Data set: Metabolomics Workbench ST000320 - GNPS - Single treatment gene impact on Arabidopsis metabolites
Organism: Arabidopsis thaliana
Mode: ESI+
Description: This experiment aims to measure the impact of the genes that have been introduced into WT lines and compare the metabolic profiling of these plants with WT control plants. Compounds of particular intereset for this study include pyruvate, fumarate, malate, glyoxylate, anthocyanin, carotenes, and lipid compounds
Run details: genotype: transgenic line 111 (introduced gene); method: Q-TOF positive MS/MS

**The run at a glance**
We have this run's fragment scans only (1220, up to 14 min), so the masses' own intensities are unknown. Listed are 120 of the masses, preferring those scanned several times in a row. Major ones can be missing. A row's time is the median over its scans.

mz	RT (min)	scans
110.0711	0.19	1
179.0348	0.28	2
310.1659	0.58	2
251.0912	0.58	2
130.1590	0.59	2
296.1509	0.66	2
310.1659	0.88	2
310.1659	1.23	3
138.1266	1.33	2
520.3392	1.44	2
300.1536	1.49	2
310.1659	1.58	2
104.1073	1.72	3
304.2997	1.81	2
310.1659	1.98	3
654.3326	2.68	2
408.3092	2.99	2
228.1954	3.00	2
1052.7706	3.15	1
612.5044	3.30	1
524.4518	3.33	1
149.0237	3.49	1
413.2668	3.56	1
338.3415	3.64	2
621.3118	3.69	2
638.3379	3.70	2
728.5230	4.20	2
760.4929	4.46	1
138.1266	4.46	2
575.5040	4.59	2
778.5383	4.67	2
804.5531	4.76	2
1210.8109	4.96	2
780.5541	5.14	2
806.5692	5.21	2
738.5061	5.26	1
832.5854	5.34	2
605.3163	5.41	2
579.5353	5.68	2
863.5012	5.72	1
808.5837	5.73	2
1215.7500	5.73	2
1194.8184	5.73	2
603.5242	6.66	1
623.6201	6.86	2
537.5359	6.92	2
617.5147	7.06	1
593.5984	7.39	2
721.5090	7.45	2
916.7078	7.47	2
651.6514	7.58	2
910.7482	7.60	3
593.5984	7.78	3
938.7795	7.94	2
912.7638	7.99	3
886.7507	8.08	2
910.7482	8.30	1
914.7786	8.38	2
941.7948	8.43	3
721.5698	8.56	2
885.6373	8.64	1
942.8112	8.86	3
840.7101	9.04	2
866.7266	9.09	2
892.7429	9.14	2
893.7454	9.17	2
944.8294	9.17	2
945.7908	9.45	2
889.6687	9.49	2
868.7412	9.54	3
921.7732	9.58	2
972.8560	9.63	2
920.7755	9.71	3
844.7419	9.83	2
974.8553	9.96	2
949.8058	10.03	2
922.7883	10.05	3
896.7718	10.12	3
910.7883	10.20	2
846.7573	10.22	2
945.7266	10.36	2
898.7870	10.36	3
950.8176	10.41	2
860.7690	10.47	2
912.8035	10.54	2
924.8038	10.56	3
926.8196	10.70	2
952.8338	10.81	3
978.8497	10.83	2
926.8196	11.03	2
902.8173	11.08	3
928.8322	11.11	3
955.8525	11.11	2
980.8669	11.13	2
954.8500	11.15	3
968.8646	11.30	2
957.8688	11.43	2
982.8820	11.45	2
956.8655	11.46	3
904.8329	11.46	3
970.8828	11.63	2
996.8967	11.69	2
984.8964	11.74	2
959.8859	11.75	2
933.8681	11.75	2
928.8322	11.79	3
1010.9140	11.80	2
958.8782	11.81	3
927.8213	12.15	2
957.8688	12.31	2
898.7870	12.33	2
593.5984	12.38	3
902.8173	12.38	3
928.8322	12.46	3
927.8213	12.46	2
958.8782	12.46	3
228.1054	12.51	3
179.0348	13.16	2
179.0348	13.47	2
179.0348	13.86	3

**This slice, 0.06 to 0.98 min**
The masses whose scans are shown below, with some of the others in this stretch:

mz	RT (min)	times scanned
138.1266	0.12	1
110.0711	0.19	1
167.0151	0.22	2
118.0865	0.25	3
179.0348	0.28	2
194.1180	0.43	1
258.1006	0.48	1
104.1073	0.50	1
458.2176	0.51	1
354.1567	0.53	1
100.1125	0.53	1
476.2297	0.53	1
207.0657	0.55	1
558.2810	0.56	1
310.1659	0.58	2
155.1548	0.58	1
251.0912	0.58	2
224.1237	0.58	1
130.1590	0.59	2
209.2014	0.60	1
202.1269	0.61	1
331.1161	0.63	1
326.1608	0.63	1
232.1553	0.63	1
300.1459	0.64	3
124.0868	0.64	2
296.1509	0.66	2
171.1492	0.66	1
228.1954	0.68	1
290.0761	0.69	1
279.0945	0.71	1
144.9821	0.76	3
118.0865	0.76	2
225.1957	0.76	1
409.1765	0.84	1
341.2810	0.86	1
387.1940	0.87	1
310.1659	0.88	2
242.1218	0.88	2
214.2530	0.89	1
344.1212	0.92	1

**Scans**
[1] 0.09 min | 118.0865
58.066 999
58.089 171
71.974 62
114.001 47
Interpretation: Ion formula C5H12NO2+; adduct and structure open. Confidence 0.99.

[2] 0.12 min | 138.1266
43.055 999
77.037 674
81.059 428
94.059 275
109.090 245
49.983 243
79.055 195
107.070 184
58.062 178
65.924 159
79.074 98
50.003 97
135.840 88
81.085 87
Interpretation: By mass alone: 43.055 C3H7+.

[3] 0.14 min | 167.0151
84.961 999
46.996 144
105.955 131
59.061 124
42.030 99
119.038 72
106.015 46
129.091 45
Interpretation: Reads as inorganic or metal-containing ion. A better scan would help confirm this. Confidence 0.74.

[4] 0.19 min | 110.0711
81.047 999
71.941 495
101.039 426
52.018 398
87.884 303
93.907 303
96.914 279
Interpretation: C5H8N3+; most likely C5H7N3 as [M+H]+. No structure assigned. Some main peaks are unassigned, so the spectrum may be mixed.

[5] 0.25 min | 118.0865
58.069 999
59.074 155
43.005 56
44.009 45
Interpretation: Ion formula C5H12NO2+; adduct and structure open. Some main peaks are unassigned, so the spectrum may be mixed.

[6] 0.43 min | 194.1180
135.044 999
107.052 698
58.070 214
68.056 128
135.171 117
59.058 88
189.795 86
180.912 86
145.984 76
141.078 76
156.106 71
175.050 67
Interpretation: Mass differences fit C3H9N to 135.044. Ion formula C11H16NO2+; adduct and structure open. A better scan would help confirm this. Some main peaks are unassigned, so the spectrum may be mixed.

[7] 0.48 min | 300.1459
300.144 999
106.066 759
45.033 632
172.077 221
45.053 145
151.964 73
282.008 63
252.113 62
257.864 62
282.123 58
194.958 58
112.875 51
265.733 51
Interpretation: By mass alone: 106.066 C7H8N+, 45.033 C2H5O+. Tentative formulas, best first: C14H23ClN3O2+ 0.21.

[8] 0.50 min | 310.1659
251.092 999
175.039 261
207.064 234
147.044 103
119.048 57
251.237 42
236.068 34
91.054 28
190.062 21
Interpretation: Level 2: Sinapine | C16H24NO5 | [M]+ | c1c(C=CC(=O)OCC[N+](C)(C)C)cc(OC)c(O)c1OC. Belongs to Phenylpropanoids and polyketides > Cinnamic acids and derivatives.

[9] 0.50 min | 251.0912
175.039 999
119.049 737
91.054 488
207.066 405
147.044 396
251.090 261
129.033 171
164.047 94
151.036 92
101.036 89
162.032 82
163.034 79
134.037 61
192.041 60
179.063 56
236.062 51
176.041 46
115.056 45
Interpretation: Assigned product ions: 175.039 C10H7O3+, 119.049 C8H7O+. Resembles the [M+H-H2O]+ spectrum of Sinapic acid (COc1cc(C=CC(=O)O)cc(OC)c1O, m/z 207.0652); the precursor differs by +C2H4O. Ion formula C13H15O5+. The link is tentative.

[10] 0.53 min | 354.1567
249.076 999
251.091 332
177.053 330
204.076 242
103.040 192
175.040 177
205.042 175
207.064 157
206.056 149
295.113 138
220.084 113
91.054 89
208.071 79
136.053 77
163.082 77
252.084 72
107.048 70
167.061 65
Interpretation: By mass alone: 91.054 C7H7+.

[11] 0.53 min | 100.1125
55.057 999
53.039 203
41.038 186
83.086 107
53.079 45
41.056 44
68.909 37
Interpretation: Mass differences fit NH3 to 83.086, C3H9N to 41.038. Tentative composition C6H14N+. The call may need more than this one scan. Some main peaks are unassigned, so the spectrum may be mixed.

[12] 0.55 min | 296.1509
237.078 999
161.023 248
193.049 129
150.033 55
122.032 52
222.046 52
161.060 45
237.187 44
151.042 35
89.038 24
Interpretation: Mass differences fit C3H9N to 237.078. [M]+ of C15H22NO5; best candidate, uncertain: COc1cc(C=CC(=O)OCC[N+](C)(C)C)cc(O)c1O. Confidence 0.63. Class: Cinnamic acids and derivatives.
Structure candidates for C15H22NO5 [M]+, most likely first:
- COc1cc(C=CC(=O)OCC[N+](C)(C)C)cc(O)c1O 63%
- not listed 37%

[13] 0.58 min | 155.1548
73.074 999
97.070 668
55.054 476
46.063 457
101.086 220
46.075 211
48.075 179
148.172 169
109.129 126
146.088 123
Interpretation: Tentative composition C9H19N2+. The call may need more than this one scan. Some main peaks are unassigned, so the spectrum may be mixed.

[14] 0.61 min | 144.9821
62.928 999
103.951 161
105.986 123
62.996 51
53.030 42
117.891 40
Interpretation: Reads as inorganic or metal-containing ion. A better scan would help confirm this. Confidence 0.69.

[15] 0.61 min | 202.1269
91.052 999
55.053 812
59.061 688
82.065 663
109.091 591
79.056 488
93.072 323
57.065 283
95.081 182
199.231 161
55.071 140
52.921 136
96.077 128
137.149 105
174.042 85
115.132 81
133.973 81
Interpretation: By mass alone: 82.065 C5H8N+, 59.061 C2H7N2+.

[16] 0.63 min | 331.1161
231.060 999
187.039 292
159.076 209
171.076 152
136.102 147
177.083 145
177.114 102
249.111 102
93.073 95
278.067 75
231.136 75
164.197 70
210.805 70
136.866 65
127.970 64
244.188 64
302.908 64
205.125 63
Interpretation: By mass alone: 171.076 C7H11N2O3+, 159.076 C6H11N2O3+.

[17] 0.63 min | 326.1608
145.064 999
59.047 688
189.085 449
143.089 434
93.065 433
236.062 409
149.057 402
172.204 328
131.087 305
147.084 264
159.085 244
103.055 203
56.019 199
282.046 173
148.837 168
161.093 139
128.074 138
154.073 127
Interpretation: Tentative composition C16H24NO6+. Some main peaks are unassigned, so the spectrum may be mixed.

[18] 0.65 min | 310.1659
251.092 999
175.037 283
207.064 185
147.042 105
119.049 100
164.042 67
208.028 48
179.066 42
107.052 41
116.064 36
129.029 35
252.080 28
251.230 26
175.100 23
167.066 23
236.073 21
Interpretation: Losses: C3H9N (trimethylamine) to 251.092. [M]+ of Sinapine (C16H24NO5); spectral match. COc1cc(C=CC(=O)OCC[N+](C)(C)C)cc(OC)c1O No standard was run, so an isomer is possible. Compound class: Cinnamic acids and derivatives.

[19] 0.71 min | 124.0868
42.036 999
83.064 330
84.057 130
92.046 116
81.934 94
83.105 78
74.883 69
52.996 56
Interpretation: Tentative composition C6H10N3+. A better scan would help confirm this. Some main peaks are unassigned, so the spectrum may be mixed.

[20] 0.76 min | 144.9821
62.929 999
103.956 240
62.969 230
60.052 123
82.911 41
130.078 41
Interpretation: Reads as inorganic or metal-containing ion. Confidence 0.80.

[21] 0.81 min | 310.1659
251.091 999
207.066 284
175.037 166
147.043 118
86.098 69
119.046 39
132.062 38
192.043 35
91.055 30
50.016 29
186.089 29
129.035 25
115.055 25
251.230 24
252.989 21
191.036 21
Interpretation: C16H24NO5, seen as [M]+; assigned to Sinapine, COc1cc(C=CC(=O)OCC[N+](C)(C)C)cc(OC)c1O. Confidence 0.93. Class: Cinnamic acids and derivatives.
Structure candidates for C16H24NO5 [M]+, most likely first:
- Sinapine, COc1cc(C=CC(=O)OCC[N+](C)(C)C)cc(OC)c1O 93%
- not listed 7%

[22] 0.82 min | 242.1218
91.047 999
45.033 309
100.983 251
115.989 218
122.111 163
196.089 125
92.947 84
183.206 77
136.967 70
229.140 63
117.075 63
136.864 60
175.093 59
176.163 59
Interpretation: Tentative composition C12H20NO2S+. A better scan would help confirm this.

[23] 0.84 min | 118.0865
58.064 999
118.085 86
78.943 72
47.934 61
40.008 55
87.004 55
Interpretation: Ion formula C5H12NO2+; adduct and structure open. A better scan would help confirm this.

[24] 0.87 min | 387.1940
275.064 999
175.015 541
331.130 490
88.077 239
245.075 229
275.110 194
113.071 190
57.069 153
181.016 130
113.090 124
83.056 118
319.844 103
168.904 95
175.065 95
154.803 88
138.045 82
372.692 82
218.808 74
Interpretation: Mass differences fit C4H8 to 331.130. By mass alone: 113.071 C5H9N2O+.

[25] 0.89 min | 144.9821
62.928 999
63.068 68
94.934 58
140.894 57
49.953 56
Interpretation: Tentative composition C2H7ClO3P+. Some main peaks are unassigned, so the spectrum may be mixed.

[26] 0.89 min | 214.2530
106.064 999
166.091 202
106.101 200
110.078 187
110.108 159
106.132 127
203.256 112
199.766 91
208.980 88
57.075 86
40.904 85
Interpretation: Tentative composition C14H32N+.

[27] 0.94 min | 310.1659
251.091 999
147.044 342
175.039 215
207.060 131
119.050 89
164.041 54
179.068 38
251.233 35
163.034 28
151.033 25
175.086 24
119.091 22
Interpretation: Mass differences fit C3H9N to 251.091. Tentative composition C16H24NO5+. The call may need more than this one scan. Confidence 0.66.

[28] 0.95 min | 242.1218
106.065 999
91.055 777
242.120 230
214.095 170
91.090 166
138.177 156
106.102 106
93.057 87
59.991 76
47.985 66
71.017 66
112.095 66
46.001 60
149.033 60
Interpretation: Tentative composition C12H20NO2S+. A better scan would help confirm this. Confidence 0.66.

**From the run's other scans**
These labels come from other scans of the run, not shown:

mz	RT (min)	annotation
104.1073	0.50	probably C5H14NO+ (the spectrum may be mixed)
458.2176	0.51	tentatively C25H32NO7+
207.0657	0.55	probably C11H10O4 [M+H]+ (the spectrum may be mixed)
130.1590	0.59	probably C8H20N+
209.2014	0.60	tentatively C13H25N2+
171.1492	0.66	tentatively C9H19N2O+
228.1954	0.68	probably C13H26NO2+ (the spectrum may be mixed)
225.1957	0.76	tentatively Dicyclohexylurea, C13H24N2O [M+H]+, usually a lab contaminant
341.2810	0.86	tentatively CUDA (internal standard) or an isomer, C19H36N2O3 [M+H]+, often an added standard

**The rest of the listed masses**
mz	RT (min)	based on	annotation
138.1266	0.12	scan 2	unknown
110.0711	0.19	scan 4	probably C5H7N3 [M+H]+ (the spectrum may be mixed)
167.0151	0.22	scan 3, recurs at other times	probably an inorganic or metal-containing ion (perhaps background, or a peak's tail)
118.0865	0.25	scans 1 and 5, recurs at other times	C5H12NO2+ (perhaps background, or a peak's tail)
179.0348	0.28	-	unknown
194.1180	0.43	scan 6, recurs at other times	probably C11H16NO2+ (the spectrum may be mixed) (perhaps background, or a peak's tail)
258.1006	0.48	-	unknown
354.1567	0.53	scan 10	unknown
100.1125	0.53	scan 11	tentatively C6H14N+ (the spectrum may be mixed)
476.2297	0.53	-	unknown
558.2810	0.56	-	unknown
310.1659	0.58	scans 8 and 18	putatively Sinapine, C16H24NO5 [M]+
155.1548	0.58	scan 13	tentatively C9H19N2+ (the spectrum may be mixed)
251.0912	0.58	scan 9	C13H15O5+
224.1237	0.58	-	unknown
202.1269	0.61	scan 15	unknown
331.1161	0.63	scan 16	unknown
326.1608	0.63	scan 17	tentatively C16H24NO6+ (the spectrum may be mixed)
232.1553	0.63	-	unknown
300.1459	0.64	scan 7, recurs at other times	unknown (perhaps background, or a peak's tail)
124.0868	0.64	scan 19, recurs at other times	tentatively C6H10N3+ (the spectrum may be mixed) (perhaps background, or a peak's tail)
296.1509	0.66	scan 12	tentatively COc1cc(C=CC(=O)OCC[N+](C)(C)C)cc(O)c1O, C15H22NO5 [M]+
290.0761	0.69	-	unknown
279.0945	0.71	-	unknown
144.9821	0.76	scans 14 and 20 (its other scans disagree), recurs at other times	probably an inorganic or metal-containing ion (perhaps background, or a peak's tail)
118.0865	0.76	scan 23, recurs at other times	probably C5H12NO2+ (perhaps background, or a peak's tail)
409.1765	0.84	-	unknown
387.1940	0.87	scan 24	unknown
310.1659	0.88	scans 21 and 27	Sinapine, C16H24NO5 [M]+
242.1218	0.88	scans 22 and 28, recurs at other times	tentatively C12H20NO2S+ (perhaps background, or a peak's tail)
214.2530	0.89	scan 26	tentatively C14H32N+
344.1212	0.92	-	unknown